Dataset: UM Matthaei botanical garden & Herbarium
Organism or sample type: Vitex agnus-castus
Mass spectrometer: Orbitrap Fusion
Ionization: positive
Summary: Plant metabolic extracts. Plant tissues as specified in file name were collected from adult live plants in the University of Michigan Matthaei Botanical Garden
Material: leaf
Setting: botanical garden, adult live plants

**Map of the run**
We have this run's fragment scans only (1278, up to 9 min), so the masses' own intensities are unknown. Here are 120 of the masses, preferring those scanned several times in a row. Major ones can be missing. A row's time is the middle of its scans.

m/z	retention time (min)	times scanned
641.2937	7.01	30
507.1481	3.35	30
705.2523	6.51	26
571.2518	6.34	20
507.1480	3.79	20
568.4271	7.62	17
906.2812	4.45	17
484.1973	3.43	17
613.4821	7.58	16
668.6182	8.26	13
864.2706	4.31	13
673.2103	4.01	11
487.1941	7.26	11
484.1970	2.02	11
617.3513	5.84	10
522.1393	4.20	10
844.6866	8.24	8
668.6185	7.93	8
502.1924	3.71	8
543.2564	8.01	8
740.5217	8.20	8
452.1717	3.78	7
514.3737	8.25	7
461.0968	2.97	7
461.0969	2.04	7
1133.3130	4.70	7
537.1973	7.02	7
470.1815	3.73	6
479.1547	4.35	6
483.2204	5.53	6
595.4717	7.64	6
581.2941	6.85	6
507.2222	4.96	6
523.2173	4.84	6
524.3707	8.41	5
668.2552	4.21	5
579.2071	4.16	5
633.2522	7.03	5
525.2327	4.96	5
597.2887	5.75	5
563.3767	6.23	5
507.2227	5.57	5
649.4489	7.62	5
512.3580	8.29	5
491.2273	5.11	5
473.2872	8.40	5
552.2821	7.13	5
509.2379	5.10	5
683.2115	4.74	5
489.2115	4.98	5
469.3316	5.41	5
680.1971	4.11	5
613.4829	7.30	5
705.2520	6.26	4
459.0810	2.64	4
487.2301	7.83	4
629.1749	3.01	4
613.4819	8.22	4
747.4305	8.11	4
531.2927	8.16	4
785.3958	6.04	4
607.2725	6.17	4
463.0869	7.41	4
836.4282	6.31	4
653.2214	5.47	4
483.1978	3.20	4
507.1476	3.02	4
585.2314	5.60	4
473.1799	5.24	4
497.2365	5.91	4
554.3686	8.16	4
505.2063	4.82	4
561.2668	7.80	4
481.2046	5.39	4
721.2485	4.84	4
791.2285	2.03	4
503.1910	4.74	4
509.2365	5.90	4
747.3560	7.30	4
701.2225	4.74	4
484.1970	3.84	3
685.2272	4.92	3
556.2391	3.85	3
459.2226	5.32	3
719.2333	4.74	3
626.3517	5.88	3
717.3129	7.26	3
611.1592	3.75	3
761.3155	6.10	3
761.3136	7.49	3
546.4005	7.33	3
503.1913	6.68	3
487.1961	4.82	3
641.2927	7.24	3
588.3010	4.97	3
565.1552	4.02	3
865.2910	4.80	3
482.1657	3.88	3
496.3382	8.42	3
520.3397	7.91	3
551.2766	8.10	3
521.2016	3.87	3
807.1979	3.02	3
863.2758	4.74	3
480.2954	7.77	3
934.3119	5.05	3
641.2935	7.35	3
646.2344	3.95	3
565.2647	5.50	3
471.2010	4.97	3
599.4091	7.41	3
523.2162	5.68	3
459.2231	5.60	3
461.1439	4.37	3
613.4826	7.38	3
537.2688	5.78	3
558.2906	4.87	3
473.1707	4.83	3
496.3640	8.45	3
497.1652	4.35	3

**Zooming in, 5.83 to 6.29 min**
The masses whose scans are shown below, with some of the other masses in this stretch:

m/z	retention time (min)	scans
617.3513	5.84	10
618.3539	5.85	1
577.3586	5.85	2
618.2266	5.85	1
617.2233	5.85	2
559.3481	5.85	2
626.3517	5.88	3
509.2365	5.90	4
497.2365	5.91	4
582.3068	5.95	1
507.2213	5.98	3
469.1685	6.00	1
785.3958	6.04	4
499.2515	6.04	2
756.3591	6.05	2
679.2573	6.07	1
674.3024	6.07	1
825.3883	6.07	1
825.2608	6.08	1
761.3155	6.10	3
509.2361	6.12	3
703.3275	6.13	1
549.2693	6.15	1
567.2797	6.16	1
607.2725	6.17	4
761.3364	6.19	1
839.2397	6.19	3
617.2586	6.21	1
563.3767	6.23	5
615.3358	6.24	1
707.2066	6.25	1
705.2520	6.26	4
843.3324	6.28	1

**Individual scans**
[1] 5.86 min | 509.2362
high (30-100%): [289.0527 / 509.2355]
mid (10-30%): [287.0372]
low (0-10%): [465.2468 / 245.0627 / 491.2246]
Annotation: C24H38NaO10+; most likely C24H38O10 as [M+Na]+. No structure assigned.
Fragment ions:
- 509.2355 C24H38NaO10+ precursor
- 491.2246 C24H36NaO9+ (loss of H2O)
- 465.2468 C23H38NaO8+ (loss of CO2)
- 289.0527 C9H14NaO9+
- 287.0372 C9H12NaO9+
- 245.0627 C8H14NaO7+

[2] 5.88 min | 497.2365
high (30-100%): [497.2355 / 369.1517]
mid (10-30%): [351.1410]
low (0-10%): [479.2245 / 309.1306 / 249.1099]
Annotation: Candidate ion formulas, none certain: C23H38NaO10+ 0.15. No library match.

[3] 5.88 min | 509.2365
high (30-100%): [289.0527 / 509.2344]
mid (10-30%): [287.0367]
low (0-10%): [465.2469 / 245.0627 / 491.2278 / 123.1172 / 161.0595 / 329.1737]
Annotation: C24H38NaO10+; most likely C24H38O10 as [M+Na]+. No structure assigned.
Fragment ions:
- 509.2344 C24H38NaO10+ precursor
- 491.2278 C24H36NaO9+ (loss of H2O)
- 465.2469 C23H38NaO8+ (loss of CO2)
- 289.0527 C9H14NaO9+
- 287.0367 C9H12NaO9+
- 245.0627 C8H14NaO7+
- 123.1172 C9H15+

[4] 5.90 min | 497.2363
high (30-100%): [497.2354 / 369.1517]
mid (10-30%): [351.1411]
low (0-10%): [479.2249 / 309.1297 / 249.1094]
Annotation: Precursor loses H2O to 479.2249. Candidate ion formulas, none certain: C23H38NaO10+ 0.31. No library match.

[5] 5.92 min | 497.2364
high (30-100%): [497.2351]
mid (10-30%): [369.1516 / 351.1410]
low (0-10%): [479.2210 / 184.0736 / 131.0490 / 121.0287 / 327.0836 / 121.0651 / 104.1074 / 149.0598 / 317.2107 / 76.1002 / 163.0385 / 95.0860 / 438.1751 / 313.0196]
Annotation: Small ions: 121.0651 C8H9O+, 104.1074 C5H14NO+, 95.0860 C7H11+. No formula scored well. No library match.

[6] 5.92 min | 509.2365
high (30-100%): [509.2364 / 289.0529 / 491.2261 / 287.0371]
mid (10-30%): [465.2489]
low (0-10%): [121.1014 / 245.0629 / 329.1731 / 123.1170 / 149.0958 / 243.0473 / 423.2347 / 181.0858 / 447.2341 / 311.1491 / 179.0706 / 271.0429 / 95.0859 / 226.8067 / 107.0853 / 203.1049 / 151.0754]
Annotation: C24H38NaO10+; most likely C24H38O10 as [M+Na]+. No structure assigned.
Fragment ions:
- 509.2364 C24H38NaO10+ precursor
- 491.2261 C24H36NaO9+ (loss of H2O)
- 447.2341 C23H36NaO7+ (loss of CH2O3)
- 423.2347 C21H36NaO7+ (loss of C3H2O3)
- 329.1731 C18H26NaO4+
- 311.1491 C16H23O6+
- 289.0529 C9H14NaO9+
- 287.0371 C9H12NaO9+
- 271.0429 C9H12NaO8+
- 245.0629 C8H14NaO7+
- 243.0473 C8H12NaO7+
- 181.0858 C10H13O3+
- 179.0706 C10H11O3+
- 149.0958 C10H13O+
- 123.1170 C9H15+
- 121.1014 C9H13+
- 95.0859 C7H11+

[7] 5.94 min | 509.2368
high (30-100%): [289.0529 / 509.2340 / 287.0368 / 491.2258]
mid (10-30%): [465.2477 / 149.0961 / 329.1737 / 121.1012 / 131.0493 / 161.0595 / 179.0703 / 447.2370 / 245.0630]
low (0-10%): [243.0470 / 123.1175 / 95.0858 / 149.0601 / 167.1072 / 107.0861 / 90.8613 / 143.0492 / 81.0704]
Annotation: C24H38NaO10+; most likely C24H38O10 as [M+Na]+. No structure assigned.
Fragment ions:
- 509.2340 C24H38NaO10+ precursor
- 491.2258 C24H36NaO9+ (loss of H2O)
- 465.2477 C23H38NaO8+ (loss of CO2)
- 447.2370 C23H36NaO7+ (loss of CH2O3)
- 329.1737 C18H26NaO4+
- 289.0529 C9H14NaO9+
- 287.0368 C9H12NaO9+
- 245.0630 C8H14NaO7+
- 243.0470 C8H12NaO7+
- 179.0703 C10H11O3+
- 167.1072 C10H15O2+
- 161.0595 C10H9O2+
- 149.0961 C10H13O+
- 149.0601 C9H9O2+
- 143.0492 C10H7O+
- 131.0493 C9H7O+
- 123.1175 C9H15+
- 121.1012 C9H13+
- 107.0861 C8H11+
- 95.0858 C7H11+
- 81.0704 C6H9+

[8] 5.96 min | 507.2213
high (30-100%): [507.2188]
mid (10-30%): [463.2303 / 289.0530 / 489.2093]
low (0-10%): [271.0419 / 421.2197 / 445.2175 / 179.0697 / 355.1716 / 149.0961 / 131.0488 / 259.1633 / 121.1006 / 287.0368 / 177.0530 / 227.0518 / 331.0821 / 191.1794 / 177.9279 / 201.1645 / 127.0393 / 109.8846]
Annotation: C24H36NaO10+; most likely C24H36O10 as [M+Na]+. No structure assigned.
Fragment ions:
- 507.2188 C24H36NaO10+ precursor
- 489.2093 C24H34NaO9+ (loss of H2O)
- 463.2303 C23H36NaO8+ (loss of CO2)
- 421.2197 C21H34NaO7+ (loss of C3H2O3)
- 355.1716 C16H28NaO7+
- 289.0530 C9H14NaO9+
- 287.0368 C9H12NaO9+
- 271.0419 C9H12NaO8+
- 227.0518 C8H12NaO6+
- 201.1645 C15H21+
- 191.1794 C14H23+
- 179.0697 C10H11O3+
- 177.0530 C8H10NaO3+
- 149.0961 C10H13O+
- 131.0488 C9H7O+
- 127.0393 C6H7O3+
- 121.1006 C9H13+

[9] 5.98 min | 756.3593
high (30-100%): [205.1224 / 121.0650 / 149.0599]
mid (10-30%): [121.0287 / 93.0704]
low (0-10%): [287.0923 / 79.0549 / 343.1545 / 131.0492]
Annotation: Small ions: 121.0650 C8H9O+, 93.0704 C7H9+, 79.0549 C6H7+. Candidate ion formulas, none certain: C40H54NO13+ 0.45. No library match.

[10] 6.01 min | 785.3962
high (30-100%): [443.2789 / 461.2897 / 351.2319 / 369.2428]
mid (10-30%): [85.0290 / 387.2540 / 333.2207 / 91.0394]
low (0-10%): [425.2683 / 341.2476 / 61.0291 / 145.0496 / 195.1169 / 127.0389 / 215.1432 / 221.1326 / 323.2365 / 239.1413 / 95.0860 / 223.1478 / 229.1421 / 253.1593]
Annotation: Best ion formula, uncertain: C39H61O16+. Likely class: Steroids and steroid derivatives.
Fragment ions:
- 461.2897 C27H41O6+
- 443.2789 C27H39O5+
- 425.2683 C27H37O4+
- 387.2540 C24H35O4+
- 369.2428 C24H33O3+
- 351.2319 C24H31O2+
- 341.2476 C23H33O2+
- 333.2207 C24H29O+
- 323.2365 C23H31O+
- 221.1326 C17H17+
- 215.1432 C15H19O+
- 195.1169 C15H15+
- 145.0496 C6H9O4+
- 127.0389 C6H7O3+
- 95.0860 C7H11+
- 91.0394 C3H7O3+
- 85.0290 C4H5O2+
- 61.0291 C2H5O2+

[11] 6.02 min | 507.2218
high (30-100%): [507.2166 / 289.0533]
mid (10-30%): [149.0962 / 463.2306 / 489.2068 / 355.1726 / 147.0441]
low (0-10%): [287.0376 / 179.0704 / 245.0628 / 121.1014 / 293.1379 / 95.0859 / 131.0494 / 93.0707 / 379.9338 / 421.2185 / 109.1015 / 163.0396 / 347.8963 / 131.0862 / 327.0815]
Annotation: Precursor loses CO2 to 463.2306. Small ions: 131.0862 C10H11+, 121.1014 C9H13+, 109.1015 C8H13+, 95.0859 C7H11+, 93.0707 C7H9+. No formula scored well. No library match.

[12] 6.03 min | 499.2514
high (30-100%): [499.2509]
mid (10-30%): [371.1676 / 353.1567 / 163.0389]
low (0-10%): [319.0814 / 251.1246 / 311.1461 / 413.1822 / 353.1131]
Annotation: Best ion formula, uncertain: C23H40NaO10+. This ion alone may not settle the call.
Fragment ions:
- 499.2509 C23H40NaO10+ precursor
- 371.1676 C16H28NaO8+
- 353.1567 C16H26NaO7+
- 311.1461 C14H24NaO6+
- 251.1246 C12H20NaO4+
- 163.0389 C9H7O3+

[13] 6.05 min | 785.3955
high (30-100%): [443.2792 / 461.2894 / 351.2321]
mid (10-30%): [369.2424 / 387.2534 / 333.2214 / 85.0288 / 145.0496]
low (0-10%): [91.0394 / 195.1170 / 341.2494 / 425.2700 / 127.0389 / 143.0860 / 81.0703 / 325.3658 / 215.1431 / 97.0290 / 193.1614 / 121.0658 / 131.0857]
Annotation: Best ion formula, uncertain: C39H61O16+. Likely class: Steroids and steroid derivatives.
Fragment ions:
- 461.2894 C27H41O6+
- 443.2792 C27H39O5+
- 425.2700 C27H37O4+
- 387.2534 C24H35O4+
- 369.2424 C24H33O3+
- 351.2321 C24H31O2+
- 341.2494 C23H33O2+
- 333.2214 C24H29O+
- 215.1431 C15H19O+
- 195.1170 C15H15+
- 145.0496 C6H9O4+
- 143.0860 C11H11+
- 131.0857 C10H11+
- 127.0389 C6H7O3+
- 121.0658 C8H9O+
- 97.0290 C5H5O2+
- 91.0394 C3H7O3+
- 85.0288 C4H5O2+
- 81.0703 C6H9+

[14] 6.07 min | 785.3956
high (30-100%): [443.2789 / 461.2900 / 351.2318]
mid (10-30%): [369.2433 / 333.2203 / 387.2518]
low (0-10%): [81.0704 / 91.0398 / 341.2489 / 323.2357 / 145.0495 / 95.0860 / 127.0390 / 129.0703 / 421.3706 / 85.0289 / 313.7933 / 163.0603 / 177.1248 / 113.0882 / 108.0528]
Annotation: Best ion formula, uncertain: C39H61O16+. Likely class: Steroids and steroid derivatives.
Fragment ions:
- 461.2900 C27H41O6+
- 443.2789 C27H39O5+
- 387.2518 C24H35O4+
- 369.2433 C24H33O3+
- 351.2318 C24H31O2+
- 341.2489 C23H33O2+
- 333.2203 C24H29O+
- 323.2357 C23H31O+
- 163.0603 C6H11O5+
- 145.0495 C6H9O4+
- 129.0703 C10H9+
- 127.0390 C6H7O3+
- 95.0860 C7H11+
- 91.0398 C3H7O3+
- 85.0289 C4H5O2+
- 81.0704 C6H9+

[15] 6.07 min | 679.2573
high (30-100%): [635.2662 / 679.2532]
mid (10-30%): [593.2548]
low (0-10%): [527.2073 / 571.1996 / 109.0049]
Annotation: Precursor loses CO2 to 635.2662. Candidate ion formulas, none certain: C31H44NaO15+ 0.55. If right, neutral C31H44O15, [M+Na]+. Under C31H44NaO15+: fragments: 635.2662 C30H44NaO13+, 593.2548 C28H42NaO12+, 571.1996 C24H36NaO14+. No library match.

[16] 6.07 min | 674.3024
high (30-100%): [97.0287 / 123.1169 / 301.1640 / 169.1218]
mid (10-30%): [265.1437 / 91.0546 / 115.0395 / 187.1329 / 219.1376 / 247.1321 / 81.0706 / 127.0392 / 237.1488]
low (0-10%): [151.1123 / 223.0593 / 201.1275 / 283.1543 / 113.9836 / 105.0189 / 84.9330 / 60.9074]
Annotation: Candidate ion formulas, none certain: C31H48NO15+ 0.82. If right, neutral C31H44O15, [M+NH4]+. Under C31H48NO15+: assigned product ions: 301.1640 C15H25O6+, 283.1543 C15H23O5+, 265.1437 C15H21O4+, 247.1321 C15H19O3+, 237.1488 C14H21O3+, 223.0593 C11H11O5+, 219.1376 C14H19O2+, 201.1275 C14H17O+, 187.1329 C10H19O3+, 169.1218 C10H17O2+, 151.1123 C10H15O+, 127.0392 C6H7O3+, 123.1169 C9H15+, 115.0395 C5H7O3+, 105.0189 C3H5O4+, 97.0287 C5H5O2+, 91.0546 C7H7+, 81.0706 C6H9+. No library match.

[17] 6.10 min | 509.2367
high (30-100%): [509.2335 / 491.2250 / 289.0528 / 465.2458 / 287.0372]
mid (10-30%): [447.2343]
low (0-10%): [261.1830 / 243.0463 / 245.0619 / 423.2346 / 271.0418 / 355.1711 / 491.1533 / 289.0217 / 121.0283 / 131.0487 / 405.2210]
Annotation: C24H38NaO10+; most likely C24H38O10 as [M+Na]+. No structure assigned.
Fragment ions:
- 509.2335 C24H38NaO10+ precursor
- 491.2250 C24H36NaO9+ (loss of H2O)
- 465.2458 C23H38NaO8+ (loss of CO2)
- 447.2343 C23H36NaO7+ (loss of CH2O3)
- 423.2346 C21H36NaO7+ (loss of C3H2O3)
- 289.0528 C9H14NaO9+
- 287.0372 C9H12NaO9+
- 271.0418 C9H12NaO8+
- 261.1830 C15H26NaO2+

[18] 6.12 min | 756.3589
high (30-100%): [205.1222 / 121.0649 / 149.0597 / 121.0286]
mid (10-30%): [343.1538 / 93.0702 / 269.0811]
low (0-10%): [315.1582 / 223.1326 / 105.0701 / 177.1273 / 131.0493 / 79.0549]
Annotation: Candidate ion formulas, none certain: C40H54NO13+ 0.50. Under C40H54NO13+: assigned ions: 343.1538 C20H23O5+, 315.1582 C19H23O4+, 269.0811 C16H13O4+, 223.1326 C13H19O3+, 205.1222 C13H17O2+, 177.1273 C12H17O+, 149.0597 C9H9O2+, 131.0493 C9H7O+, 121.0649 C8H9O+, 121.0286 C7H5O2+, 105.0701 C8H9+, 93.0702 C7H9+. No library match.

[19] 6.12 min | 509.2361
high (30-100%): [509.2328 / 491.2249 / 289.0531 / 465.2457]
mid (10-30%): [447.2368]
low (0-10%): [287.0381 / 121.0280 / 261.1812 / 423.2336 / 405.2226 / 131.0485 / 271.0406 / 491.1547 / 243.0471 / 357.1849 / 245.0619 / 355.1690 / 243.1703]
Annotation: Precursor loses H2O to 491.2249, CO2 to 465.2457. Candidate ion formulas, none certain: C25H32F3N4O4+ 0.11. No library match.

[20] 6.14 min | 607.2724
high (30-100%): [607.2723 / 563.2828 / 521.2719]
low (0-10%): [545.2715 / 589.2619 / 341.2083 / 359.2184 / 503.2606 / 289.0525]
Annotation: C29H44NaO12+; most likely C29H44O12 as [M+Na]+. No structure assigned.
Fragment ions:
- 607.2723 C29H44NaO12+ precursor
- 589.2619 C29H42NaO11+ (loss of H2O)
- 563.2828 C28H44NaO10+ (loss of CO2)
- 545.2715 C28H42NaO9+ (loss of CH2O3)
- 521.2719 C26H42NaO9+ (loss of C3H2O3)
- 359.2184 C20H32NaO4+
- 341.2083 C20H30NaO3+

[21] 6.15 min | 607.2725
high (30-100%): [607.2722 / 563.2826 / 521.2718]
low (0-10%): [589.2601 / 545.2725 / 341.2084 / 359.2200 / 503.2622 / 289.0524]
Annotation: C29H44NaO12+; most likely C29H44O12 as [M+Na]+. No structure assigned.
Fragment ions:
- 607.2722 C29H44NaO12+ precursor
- 589.2601 C29H42NaO11+ (loss of H2O)
- 563.2826 C28H44NaO10+ (loss of CO2)
- 545.2725 C28H42NaO9+ (loss of CH2O3)
- 521.2718 C26H42NaO9+ (loss of C3H2O3)
- 359.2200 C20H32NaO4+
- 341.2084 C20H30NaO3+

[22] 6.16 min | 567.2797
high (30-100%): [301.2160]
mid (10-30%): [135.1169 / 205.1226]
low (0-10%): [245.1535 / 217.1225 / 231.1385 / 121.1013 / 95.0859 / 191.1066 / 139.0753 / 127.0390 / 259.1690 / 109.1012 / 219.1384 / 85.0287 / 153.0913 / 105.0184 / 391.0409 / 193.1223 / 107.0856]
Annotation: C29H42O11, [M+H]+: C=C1CCC2C(C)(COC3OC(COC(=O)CC(=O)O)C(O)C(O)C3O)CCCC2(C)C1CCC1=CCOC1=O or an isomer (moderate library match). Compound class: Lipids and lipid-like molecules / Prenol lipids.
Fragment ions:
- 301.2160 C20H29O2+
- 245.1535 C16H21O2+
- 231.1385 C15H19O2+
- 219.1384 C14H19O2+
- 217.1225 C14H17O2+
- 205.1226 C13H17O2+
- 193.1223 C12H17O2+
- 191.1066 C12H15O2+
- 153.0913 C9H13O2+
- 139.0753 C8H11O2+
- 135.1169 C10H15+
- 127.0390 C6H7O3+
- 121.1013 C9H13+
- 109.1012 C8H13+
- 107.0856 C8H11+
- 95.0859 C7H11+
- 85.0287 C4H5O2+

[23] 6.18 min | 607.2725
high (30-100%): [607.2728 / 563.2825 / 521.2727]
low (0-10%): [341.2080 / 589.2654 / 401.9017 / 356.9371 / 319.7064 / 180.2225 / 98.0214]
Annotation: C29H44NaO12+; most likely C29H44O12 as [M+Na]+. No structure assigned.
Fragment ions:
- 607.2728 C29H44NaO12+ precursor
- 589.2654 C29H42NaO11+ (loss of H2O)
- 563.2825 C28H44NaO10+ (loss of CO2)
- 521.2727 C26H42NaO9+ (loss of C3H2O3)
- 341.2080 C20H30NaO3+

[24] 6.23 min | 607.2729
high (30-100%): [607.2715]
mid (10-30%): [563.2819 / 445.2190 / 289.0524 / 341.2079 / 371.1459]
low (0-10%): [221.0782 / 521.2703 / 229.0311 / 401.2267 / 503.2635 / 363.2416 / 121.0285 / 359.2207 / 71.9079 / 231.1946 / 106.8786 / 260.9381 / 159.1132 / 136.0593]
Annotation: C29H44NaO12+; most likely C29H44O12 as [M+Na]+. No structure assigned.
Fragment ions:
- 607.2715 C29H44NaO12+ precursor
- 563.2819 C28H44NaO10+ (loss of CO2)
- 521.2703 C26H42NaO9+ (loss of C3H2O3)
- 445.2190 C23H34NaO7+
- 371.1459 C19H24NaO6+
- 341.2079 C20H30NaO3+
- 289.0524 C9H14NaO9+
- 231.1946 C13H27O3+
- 229.0311 C7H10NaO7+
- 221.0782 C10H14NaO4+
- 121.0285 C7H5O2+

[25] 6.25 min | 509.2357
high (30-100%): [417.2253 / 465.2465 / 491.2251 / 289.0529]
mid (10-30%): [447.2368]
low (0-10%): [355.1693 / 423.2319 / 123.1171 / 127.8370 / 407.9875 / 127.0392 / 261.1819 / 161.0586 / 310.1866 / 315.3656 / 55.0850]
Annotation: C24H38NaO10+; most likely C24H38O10 as [M+Na]+. No structure assigned.
Fragment ions:
- 491.2251 C24H36NaO9+ (loss of H2O)
- 465.2465 C23H38NaO8+ (loss of CO2)
- 447.2368 C23H36NaO7+ (loss of CH2O3)
- 417.2253 C22H34NaO6+ (loss of C2H4O4)
- 289.0529 C9H14NaO9+
- 261.1819 C15H26NaO2+
- 127.0392 C6H7O3+
- 123.1171 C9H15+

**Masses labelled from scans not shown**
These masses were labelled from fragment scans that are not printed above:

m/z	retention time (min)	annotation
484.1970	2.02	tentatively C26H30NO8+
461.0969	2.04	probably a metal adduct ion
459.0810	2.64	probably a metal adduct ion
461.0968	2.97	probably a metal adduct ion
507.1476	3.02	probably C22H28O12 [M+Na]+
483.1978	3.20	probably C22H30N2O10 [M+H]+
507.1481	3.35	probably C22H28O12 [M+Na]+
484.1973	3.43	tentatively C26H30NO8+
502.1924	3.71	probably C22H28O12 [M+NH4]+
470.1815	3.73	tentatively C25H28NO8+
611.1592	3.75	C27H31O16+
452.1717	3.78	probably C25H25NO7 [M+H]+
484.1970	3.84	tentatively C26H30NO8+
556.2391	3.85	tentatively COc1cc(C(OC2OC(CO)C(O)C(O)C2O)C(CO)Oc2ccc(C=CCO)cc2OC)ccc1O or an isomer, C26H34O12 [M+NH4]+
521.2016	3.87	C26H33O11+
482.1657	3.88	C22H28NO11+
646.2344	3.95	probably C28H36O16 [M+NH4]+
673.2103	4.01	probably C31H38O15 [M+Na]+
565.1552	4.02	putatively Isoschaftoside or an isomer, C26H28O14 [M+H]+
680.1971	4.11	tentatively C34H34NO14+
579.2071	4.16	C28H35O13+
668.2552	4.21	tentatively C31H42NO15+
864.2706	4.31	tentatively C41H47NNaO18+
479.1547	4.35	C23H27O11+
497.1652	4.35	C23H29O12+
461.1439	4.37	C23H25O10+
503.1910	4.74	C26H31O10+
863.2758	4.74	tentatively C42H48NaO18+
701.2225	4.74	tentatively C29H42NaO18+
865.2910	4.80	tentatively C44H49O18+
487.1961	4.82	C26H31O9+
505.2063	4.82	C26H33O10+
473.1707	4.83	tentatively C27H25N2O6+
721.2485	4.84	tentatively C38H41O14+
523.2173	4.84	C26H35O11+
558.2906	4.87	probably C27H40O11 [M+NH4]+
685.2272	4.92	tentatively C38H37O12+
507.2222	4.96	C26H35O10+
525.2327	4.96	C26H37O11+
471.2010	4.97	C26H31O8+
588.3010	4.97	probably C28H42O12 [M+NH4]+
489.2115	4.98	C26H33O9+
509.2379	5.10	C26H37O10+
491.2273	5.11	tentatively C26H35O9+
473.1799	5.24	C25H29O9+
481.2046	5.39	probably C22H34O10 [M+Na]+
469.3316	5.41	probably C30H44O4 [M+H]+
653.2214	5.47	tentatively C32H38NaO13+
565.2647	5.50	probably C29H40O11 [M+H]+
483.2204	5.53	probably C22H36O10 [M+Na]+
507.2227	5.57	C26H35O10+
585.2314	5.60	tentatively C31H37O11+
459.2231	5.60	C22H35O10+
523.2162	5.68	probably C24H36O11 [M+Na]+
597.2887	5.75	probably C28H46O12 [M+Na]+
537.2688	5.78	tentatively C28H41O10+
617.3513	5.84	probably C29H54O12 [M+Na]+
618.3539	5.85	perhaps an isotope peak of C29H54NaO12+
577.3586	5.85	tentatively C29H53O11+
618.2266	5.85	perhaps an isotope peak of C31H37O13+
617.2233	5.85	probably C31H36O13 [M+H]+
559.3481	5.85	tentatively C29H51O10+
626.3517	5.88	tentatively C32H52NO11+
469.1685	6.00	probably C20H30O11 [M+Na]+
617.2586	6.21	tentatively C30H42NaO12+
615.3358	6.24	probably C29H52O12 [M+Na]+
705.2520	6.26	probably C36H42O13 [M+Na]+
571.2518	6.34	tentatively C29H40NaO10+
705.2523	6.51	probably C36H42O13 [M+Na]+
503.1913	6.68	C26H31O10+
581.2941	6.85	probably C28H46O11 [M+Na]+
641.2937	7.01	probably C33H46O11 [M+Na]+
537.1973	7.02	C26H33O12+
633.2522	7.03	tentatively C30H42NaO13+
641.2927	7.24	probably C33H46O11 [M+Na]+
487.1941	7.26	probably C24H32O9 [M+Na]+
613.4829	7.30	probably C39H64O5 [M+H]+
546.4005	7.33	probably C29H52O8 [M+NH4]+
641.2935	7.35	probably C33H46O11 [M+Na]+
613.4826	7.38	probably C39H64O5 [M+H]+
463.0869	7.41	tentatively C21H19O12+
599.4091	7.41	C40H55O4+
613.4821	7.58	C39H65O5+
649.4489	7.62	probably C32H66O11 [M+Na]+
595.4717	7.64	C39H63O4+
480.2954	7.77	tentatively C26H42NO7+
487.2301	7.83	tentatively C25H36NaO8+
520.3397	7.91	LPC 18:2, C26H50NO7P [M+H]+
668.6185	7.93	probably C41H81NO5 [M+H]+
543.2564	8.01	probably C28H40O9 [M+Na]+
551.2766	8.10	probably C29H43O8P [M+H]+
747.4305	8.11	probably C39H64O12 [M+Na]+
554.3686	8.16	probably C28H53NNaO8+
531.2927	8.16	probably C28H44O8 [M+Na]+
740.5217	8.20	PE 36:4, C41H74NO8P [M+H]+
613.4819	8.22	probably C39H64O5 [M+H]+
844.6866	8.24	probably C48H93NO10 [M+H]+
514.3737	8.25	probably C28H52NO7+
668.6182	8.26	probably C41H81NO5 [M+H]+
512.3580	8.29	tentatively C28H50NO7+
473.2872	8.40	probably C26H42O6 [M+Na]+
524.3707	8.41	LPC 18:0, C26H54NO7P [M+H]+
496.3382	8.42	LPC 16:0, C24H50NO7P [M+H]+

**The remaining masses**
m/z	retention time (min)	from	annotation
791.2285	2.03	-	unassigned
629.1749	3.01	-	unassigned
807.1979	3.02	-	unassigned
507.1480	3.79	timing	probably [M+Na]+ of the molecule that gives 502.1924 (C22H28O12)
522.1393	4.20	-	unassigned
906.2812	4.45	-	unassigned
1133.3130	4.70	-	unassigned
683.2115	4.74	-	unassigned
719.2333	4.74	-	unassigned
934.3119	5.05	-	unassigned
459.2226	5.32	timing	probably [M+H]+ of the molecule that gives 481.2046 (C22H34O10)
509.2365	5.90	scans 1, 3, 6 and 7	probably C24H38O10 [M+Na]+
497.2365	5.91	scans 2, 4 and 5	unassigned
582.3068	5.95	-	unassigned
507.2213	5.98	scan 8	probably C24H36O10 [M+Na]+
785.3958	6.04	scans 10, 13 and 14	tentatively C39H61O16+
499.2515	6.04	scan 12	tentatively C23H40NaO10+
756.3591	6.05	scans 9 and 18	unassigned
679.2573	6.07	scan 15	unassigned
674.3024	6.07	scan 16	unassigned
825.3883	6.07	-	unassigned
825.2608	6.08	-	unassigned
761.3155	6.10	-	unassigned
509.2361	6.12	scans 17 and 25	probably C24H38O10 [M+Na]+
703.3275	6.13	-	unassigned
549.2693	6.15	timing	probably [M+H-H2O]+ of the molecule that gives 567.2797 (C29H42O11)
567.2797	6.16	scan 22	tentatively C=C1CCC2C(C)(COC3OC(COC(=O)CC(=O)O)C(O)C(O)C3O)CCCC2(C)C1CCC1=CCOC1=O or an isomer, C29H42O11 [M+H]+
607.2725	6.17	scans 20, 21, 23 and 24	probably C29H44O12 [M+Na]+
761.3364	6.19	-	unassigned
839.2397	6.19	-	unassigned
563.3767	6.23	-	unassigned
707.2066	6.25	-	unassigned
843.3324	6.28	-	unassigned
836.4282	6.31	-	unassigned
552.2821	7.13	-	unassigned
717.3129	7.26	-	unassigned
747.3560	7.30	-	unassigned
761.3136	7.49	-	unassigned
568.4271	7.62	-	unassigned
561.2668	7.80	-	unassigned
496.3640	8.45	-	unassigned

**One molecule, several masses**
- At 3.71 min, 2 masses probably come from one molecule, C22H28O12: 502.1924 [M+NH4]+ and 507.1480 [M+Na]+.
- At 5.39 min, 2 masses probably come from one molecule, C22H34O10: 481.2046 [M+Na]+ and 459.2226 [M+H]+.
- At 6.16 min, 2 masses probably come from one molecule, tentatively C=C1CCC2C(C)(COC3OC(COC(=O)CC(=O)O)C(O)C(O)C3O)CCCC2(C)C1CCC1=CCOC1=O or an isomer (C29H42O11): 567.2797 [M+H]+ and 549.2693 [M+H-H2O]+.